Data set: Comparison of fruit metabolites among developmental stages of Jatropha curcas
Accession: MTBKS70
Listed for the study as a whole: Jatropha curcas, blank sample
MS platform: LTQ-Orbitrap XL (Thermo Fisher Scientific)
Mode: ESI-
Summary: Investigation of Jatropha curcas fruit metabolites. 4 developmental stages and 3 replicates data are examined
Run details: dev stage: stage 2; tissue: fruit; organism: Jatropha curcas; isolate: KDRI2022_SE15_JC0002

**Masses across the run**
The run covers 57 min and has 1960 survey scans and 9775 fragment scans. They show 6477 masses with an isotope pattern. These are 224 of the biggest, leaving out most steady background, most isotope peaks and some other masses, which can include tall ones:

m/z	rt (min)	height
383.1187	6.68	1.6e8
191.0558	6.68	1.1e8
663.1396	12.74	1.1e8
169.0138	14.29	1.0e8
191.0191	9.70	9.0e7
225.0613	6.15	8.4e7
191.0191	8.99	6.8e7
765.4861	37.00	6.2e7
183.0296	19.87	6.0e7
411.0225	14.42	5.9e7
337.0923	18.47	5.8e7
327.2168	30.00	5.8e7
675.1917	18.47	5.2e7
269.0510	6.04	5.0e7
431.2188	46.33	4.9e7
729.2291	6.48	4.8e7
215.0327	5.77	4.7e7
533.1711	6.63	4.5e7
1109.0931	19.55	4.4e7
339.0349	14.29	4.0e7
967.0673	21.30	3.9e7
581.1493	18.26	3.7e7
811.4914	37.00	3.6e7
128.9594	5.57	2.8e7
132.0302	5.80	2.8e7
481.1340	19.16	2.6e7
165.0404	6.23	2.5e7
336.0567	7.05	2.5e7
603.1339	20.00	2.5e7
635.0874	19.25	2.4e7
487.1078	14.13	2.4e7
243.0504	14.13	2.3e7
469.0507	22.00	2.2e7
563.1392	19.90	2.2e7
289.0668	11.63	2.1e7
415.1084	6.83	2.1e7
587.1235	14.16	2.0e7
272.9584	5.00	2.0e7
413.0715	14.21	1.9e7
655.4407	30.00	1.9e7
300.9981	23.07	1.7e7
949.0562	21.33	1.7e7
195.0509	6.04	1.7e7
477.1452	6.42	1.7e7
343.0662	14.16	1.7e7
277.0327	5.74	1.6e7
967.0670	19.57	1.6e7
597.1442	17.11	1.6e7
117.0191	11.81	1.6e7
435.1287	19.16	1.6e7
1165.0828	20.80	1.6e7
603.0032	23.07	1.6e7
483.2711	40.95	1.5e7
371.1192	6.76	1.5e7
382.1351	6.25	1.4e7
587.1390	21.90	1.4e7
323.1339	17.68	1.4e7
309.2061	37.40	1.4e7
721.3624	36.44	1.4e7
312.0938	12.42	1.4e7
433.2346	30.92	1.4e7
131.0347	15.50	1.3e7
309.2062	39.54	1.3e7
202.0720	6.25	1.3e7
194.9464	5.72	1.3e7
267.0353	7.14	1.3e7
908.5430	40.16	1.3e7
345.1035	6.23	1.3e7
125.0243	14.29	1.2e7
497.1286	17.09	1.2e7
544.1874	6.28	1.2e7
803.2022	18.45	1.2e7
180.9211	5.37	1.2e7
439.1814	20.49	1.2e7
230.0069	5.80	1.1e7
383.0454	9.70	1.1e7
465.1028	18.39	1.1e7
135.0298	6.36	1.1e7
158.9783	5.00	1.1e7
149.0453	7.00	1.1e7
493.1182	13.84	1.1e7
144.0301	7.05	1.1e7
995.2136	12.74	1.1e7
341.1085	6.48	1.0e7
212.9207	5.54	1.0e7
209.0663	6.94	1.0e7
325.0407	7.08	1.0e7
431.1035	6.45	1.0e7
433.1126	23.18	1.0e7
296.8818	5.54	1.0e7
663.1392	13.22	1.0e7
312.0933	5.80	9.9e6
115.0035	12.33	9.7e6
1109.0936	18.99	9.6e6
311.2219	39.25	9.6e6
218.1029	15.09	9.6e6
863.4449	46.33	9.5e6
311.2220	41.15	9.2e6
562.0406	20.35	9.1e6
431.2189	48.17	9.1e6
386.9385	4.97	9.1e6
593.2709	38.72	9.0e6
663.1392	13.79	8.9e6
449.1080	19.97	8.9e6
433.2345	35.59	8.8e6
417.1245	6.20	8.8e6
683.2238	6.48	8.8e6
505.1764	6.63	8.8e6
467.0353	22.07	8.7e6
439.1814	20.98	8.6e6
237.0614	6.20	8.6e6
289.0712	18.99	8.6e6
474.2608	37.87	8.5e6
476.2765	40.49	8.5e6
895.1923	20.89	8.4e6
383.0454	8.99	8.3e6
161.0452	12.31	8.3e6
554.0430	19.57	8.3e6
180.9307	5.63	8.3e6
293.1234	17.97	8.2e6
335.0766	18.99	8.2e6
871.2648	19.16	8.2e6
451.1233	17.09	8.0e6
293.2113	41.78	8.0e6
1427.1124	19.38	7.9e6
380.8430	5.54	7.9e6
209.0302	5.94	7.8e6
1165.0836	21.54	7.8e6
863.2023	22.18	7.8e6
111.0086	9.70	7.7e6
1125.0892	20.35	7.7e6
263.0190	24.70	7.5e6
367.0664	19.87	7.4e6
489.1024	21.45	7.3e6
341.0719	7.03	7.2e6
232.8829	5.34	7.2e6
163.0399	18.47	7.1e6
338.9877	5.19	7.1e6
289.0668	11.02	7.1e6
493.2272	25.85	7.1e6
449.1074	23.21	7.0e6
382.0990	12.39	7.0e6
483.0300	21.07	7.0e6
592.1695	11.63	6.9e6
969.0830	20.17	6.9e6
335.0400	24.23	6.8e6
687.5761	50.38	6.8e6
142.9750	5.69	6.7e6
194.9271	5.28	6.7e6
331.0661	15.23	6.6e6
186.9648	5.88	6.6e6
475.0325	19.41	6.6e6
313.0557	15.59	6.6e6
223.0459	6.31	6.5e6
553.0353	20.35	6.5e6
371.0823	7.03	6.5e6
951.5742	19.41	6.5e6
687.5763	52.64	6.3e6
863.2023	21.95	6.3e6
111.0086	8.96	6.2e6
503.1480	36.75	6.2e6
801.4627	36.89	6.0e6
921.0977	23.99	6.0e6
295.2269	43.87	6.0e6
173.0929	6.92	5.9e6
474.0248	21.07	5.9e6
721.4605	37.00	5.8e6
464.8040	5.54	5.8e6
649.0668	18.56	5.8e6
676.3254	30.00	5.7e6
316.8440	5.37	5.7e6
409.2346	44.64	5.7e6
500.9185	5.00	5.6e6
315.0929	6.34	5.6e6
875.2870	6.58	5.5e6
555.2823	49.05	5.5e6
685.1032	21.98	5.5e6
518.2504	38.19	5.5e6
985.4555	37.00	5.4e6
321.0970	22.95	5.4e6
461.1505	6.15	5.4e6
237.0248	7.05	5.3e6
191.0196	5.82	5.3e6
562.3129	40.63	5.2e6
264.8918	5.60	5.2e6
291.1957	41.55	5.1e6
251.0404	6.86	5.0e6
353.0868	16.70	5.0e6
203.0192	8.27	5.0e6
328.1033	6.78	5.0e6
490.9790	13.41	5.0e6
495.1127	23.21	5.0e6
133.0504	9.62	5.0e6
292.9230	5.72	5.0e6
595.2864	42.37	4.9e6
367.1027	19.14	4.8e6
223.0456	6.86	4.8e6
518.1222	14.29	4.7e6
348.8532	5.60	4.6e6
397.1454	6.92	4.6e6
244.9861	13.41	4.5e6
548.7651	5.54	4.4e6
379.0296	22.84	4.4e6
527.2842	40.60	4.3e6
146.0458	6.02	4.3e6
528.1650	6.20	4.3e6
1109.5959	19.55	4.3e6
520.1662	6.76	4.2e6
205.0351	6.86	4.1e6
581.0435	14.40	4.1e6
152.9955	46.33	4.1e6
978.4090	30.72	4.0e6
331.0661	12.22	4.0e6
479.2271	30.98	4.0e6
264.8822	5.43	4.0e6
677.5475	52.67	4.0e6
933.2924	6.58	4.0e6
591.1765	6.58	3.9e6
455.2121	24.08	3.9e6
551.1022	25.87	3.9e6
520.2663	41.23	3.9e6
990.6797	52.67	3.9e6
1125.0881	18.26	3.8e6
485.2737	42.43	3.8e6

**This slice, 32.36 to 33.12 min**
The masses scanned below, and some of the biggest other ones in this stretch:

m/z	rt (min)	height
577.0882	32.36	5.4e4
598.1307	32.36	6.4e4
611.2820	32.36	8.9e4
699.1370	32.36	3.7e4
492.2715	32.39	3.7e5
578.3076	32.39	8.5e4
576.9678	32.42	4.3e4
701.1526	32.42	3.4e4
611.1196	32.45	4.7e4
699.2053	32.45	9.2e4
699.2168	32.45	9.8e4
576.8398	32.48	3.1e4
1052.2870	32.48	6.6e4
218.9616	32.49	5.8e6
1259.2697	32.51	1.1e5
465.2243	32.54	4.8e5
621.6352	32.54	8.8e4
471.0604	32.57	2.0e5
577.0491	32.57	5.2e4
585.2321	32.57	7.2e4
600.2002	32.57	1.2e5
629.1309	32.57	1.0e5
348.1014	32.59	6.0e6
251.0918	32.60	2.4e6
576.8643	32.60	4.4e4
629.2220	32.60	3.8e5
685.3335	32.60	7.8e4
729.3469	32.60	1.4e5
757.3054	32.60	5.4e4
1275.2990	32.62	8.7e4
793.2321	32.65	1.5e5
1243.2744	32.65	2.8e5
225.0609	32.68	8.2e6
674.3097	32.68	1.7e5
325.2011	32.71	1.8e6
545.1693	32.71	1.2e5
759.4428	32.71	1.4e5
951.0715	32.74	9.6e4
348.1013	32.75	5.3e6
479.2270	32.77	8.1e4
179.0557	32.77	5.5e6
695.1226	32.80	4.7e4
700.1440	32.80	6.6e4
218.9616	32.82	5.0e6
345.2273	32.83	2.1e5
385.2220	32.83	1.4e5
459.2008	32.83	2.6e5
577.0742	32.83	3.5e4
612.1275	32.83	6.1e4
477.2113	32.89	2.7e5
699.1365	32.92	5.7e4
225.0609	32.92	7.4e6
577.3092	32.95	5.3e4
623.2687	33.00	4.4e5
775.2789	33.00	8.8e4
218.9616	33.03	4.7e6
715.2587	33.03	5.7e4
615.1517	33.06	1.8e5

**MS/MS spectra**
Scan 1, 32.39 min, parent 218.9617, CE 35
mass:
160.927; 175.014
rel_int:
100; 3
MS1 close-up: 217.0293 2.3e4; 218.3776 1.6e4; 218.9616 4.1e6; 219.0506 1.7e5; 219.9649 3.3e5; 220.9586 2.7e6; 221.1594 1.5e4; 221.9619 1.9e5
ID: Tentative composition C8H5Cl2O3-. Much of the strong signal is not assigned to this ion.

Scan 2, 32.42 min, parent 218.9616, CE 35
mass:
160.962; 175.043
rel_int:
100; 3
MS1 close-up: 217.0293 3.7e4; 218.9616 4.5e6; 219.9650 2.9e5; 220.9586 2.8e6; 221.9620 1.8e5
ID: The ion is C8H5Cl2O3-. Much of the strong signal is not assigned to this ion.

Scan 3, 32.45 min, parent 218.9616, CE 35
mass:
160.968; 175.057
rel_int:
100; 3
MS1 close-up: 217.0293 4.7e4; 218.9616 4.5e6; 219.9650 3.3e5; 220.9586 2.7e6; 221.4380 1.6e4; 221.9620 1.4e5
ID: Tentative composition C8H5Cl2O3-. This scan alone may not settle the call. Much of the strong signal is not assigned to this ion.

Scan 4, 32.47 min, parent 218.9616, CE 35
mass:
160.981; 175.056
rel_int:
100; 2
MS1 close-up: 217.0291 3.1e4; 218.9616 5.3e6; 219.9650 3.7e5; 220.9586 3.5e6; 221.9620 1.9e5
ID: Tentative composition C8H5Cl2O3-. Much of the strong signal is not assigned to this ion.

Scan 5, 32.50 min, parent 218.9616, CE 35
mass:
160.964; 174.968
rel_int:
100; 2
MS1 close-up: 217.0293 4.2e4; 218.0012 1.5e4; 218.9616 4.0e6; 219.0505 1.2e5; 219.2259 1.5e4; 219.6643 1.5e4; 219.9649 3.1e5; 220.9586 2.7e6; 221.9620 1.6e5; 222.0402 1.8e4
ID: Tentative composition C8H5Cl2O3-. Much of the strong signal is not assigned to this ion.

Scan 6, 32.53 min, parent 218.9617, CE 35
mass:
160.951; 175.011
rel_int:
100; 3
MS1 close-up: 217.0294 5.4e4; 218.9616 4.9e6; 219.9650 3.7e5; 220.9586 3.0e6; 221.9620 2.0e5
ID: The ion is C8H5Cl2O3-. Much of the strong signal is not assigned to this ion.

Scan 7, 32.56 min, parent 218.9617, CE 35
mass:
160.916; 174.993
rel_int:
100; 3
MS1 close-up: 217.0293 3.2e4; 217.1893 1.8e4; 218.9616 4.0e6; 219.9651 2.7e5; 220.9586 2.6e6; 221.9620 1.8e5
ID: The ion is C8H5Cl2O3-. This scan alone may not settle the call. Much of the strong signal is not assigned to this ion.

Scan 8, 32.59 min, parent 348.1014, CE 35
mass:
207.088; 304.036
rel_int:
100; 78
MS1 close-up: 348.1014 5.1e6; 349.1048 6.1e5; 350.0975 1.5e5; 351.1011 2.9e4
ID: Tentatively Ampicillin, CC1(C)SC2C(NC(=O)C(N)c3ccccc3)C(=O)N2C1C(=O)O or a related isomer (C16H19N3O4S, [M-H]-). This scan alone may not settle the call. (p = 0.56)

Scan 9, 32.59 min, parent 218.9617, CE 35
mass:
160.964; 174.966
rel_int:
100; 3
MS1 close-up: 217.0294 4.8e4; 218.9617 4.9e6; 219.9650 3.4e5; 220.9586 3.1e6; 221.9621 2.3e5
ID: Tentative composition C8H5Cl2O3-. Much of the strong signal is not assigned to this ion.

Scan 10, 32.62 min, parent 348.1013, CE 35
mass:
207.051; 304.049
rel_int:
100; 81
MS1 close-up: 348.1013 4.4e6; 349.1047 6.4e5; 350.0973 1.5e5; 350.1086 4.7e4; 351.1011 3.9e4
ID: Tentative composition C16H18N3O4S-. This scan alone may not settle the call. Much of the strong signal is not assigned to this ion.

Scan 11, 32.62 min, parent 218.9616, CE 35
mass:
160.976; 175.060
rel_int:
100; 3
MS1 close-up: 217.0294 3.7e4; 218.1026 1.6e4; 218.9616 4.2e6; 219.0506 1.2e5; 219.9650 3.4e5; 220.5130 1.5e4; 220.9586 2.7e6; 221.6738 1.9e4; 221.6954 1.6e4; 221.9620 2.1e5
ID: Tentative composition C8H5Cl2O3-. Much of the strong signal is not assigned to this ion.

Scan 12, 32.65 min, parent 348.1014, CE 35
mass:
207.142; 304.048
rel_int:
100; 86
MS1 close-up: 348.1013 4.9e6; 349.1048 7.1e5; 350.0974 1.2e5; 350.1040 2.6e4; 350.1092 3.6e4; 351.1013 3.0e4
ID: Tentative composition C16H18N3O4S-. This scan alone may not settle the call. Much of the strong signal is not assigned to this ion.

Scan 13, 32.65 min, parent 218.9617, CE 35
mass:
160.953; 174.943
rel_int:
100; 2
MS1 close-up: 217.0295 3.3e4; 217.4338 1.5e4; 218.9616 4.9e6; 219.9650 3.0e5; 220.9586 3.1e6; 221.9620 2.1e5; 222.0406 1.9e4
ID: The ion is C8H5Cl2O3-. Much of the strong signal is not assigned to this ion.

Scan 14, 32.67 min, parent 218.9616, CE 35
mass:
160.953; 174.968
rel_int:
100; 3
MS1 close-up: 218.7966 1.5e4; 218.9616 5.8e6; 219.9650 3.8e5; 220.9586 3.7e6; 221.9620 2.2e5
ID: [M-H]- of C8H6Cl2O3; best candidate, uncertain: 2,4-Dichlorophenoxyacetic acid, O=C(O)COc1ccc(Cl)cc1Cl. Much of the strong signal is not assigned to this ion.

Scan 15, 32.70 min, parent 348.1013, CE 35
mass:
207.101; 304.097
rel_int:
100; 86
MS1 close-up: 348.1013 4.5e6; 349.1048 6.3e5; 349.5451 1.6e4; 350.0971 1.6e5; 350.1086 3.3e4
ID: Tentatively Ampicillin, CC1(C)SC2C(NC(=O)C(N)c3ccccc3)C(=O)N2C1C(=O)O or a related isomer (C16H19N3O4S, [M-H]-). This scan alone may not settle the call. (p = 0.54)

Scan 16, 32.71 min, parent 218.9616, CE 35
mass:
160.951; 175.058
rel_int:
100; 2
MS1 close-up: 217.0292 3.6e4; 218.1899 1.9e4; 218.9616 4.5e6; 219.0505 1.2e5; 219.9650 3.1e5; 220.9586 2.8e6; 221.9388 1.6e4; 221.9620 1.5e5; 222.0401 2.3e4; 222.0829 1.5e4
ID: The ion is C8H5Cl2O3-. This scan alone may not settle the call. Much of the strong signal is not assigned to this ion.

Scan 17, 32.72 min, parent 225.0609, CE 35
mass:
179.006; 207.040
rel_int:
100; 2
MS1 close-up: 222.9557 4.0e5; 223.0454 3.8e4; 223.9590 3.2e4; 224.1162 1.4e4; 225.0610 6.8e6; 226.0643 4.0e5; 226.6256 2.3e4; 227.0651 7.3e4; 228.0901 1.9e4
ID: Tentative composition C7H13O8-. Much of the strong signal is not assigned to this ion.

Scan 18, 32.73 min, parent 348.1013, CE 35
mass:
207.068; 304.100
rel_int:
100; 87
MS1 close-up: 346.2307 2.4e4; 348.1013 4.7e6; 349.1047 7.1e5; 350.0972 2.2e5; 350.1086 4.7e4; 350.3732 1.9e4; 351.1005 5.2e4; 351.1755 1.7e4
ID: Tentatively Ampicillin, CC1(C)SC2C(NC(=O)C(N)c3ccccc3)C(=O)N2C1C(=O)O or a related isomer (C16H19N3O4S, [M-H]-). This scan alone may not settle the call. (p = 0.54).
Peaks:
- 207.068 C11H11O4-

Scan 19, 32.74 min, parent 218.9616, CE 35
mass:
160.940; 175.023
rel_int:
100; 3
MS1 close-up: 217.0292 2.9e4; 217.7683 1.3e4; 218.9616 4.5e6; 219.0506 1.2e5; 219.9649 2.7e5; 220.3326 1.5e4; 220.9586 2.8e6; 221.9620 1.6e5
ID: The ion is C8H5Cl2O3-. This scan alone may not settle the call. Much of the strong signal is not assigned to this ion.

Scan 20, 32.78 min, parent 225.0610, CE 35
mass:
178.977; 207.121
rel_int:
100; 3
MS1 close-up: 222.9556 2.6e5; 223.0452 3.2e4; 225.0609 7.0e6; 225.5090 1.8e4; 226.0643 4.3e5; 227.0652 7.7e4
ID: Tentative composition C7H13O8-. Much of the strong signal is not assigned to this ion.

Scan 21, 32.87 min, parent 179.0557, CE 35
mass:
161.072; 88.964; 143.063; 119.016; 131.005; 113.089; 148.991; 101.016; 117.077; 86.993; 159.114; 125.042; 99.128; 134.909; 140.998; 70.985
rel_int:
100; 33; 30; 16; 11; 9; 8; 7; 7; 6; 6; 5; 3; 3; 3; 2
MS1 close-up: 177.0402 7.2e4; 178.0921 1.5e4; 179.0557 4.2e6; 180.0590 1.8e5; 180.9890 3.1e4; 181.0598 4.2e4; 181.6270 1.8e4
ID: Tentative composition C6H11O6-. This ion alone may not settle the call. Much of the strong signal is not assigned to this ion.

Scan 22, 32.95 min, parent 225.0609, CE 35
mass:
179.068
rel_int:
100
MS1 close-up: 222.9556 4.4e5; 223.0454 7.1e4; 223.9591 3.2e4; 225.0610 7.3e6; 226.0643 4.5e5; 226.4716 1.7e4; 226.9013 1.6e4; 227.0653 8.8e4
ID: Tentative composition C7H13O8-. Much of the strong signal is not assigned to this ion.

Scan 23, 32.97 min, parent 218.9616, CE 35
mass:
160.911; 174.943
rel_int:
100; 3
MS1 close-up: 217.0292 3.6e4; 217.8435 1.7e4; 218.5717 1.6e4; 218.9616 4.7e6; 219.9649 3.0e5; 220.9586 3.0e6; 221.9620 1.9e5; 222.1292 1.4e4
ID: The ion is C8H5Cl2O3-. This scan alone may not settle the call. Much of the strong signal is not assigned to this ion.

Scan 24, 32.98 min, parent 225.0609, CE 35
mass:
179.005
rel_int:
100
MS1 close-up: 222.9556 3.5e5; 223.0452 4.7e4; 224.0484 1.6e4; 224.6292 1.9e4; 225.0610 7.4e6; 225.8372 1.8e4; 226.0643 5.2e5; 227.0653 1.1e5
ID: Tentative composition C7H13O8-. Much of the strong signal is not assigned to this ion.

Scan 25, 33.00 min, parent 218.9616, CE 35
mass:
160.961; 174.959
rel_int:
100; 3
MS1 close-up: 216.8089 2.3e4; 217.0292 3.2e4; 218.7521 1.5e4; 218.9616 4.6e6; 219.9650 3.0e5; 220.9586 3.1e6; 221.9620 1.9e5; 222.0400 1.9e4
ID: The ion is C8H5Cl2O3-. This scan alone may not settle the call. Much of the strong signal is not assigned to this ion.

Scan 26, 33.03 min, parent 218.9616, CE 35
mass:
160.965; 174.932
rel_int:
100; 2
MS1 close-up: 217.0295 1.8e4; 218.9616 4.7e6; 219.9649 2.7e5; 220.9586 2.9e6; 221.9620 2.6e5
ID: Tentative composition C8H5Cl2O3-. Much of the strong signal is not assigned to this ion.

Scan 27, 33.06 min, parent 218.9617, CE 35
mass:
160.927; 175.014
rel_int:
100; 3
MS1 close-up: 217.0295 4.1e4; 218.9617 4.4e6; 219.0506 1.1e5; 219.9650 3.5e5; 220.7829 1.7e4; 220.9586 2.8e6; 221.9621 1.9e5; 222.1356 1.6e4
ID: Tentative composition C8H5Cl2O3-. Much of the strong signal is not assigned to this ion.

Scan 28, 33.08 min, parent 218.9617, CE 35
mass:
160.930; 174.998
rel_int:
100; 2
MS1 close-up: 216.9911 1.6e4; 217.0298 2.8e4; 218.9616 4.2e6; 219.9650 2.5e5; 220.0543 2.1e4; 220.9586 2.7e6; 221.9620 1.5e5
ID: Tentative composition C8H5Cl2O3-. This scan alone may not settle the call. Much of the strong signal is not assigned to this ion.

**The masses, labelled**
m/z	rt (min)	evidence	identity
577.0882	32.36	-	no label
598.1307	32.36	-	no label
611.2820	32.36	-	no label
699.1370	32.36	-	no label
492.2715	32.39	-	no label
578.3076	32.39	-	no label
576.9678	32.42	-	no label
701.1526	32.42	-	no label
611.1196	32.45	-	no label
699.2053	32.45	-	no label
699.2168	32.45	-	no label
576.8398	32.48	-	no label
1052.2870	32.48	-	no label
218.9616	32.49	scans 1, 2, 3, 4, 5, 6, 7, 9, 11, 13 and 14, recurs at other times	tentatively 2,4-Dichlorophenoxyacetic acid, C8H6Cl2O3 [M-H]- (the spectrum may be mixed) (perhaps background, or a peak's tail)
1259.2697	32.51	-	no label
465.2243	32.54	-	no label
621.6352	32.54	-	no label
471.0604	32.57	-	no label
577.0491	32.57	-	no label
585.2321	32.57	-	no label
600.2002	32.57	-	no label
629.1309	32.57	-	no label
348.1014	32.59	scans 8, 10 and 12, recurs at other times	tentatively Ampicillin or an isomer, C16H19N3O4S [M-H]- (perhaps background, or a peak's tail)
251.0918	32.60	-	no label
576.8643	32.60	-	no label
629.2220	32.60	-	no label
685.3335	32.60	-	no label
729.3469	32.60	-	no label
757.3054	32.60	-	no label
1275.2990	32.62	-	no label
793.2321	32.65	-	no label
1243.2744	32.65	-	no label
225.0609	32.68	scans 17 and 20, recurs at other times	tentatively C7H13O8- (the spectrum may be mixed) (perhaps background, or a peak's tail)
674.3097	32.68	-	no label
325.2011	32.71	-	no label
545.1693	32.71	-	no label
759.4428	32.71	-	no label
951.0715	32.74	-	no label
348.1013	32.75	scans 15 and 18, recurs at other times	tentatively Ampicillin or an isomer, C16H19N3O4S [M-H]- (perhaps background, or a peak's tail)
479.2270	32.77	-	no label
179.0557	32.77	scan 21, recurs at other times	tentatively C6H11O6- (the spectrum may be mixed) (perhaps background, or a peak's tail)
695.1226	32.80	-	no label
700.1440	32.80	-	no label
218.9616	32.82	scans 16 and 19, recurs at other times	probably C8H5Cl2O3- (the spectrum may be mixed) (perhaps background, or a peak's tail)
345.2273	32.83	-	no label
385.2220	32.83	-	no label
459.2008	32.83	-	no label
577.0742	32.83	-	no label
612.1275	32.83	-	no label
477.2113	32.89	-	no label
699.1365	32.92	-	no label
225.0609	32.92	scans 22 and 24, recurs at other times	tentatively C7H13O8- (the spectrum may be mixed) (perhaps background, or a peak's tail)
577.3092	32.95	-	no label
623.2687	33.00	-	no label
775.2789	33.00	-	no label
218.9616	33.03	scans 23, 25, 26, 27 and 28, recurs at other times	probably C8H5Cl2O3- (the spectrum may be mixed) (perhaps background, or a peak's tail)
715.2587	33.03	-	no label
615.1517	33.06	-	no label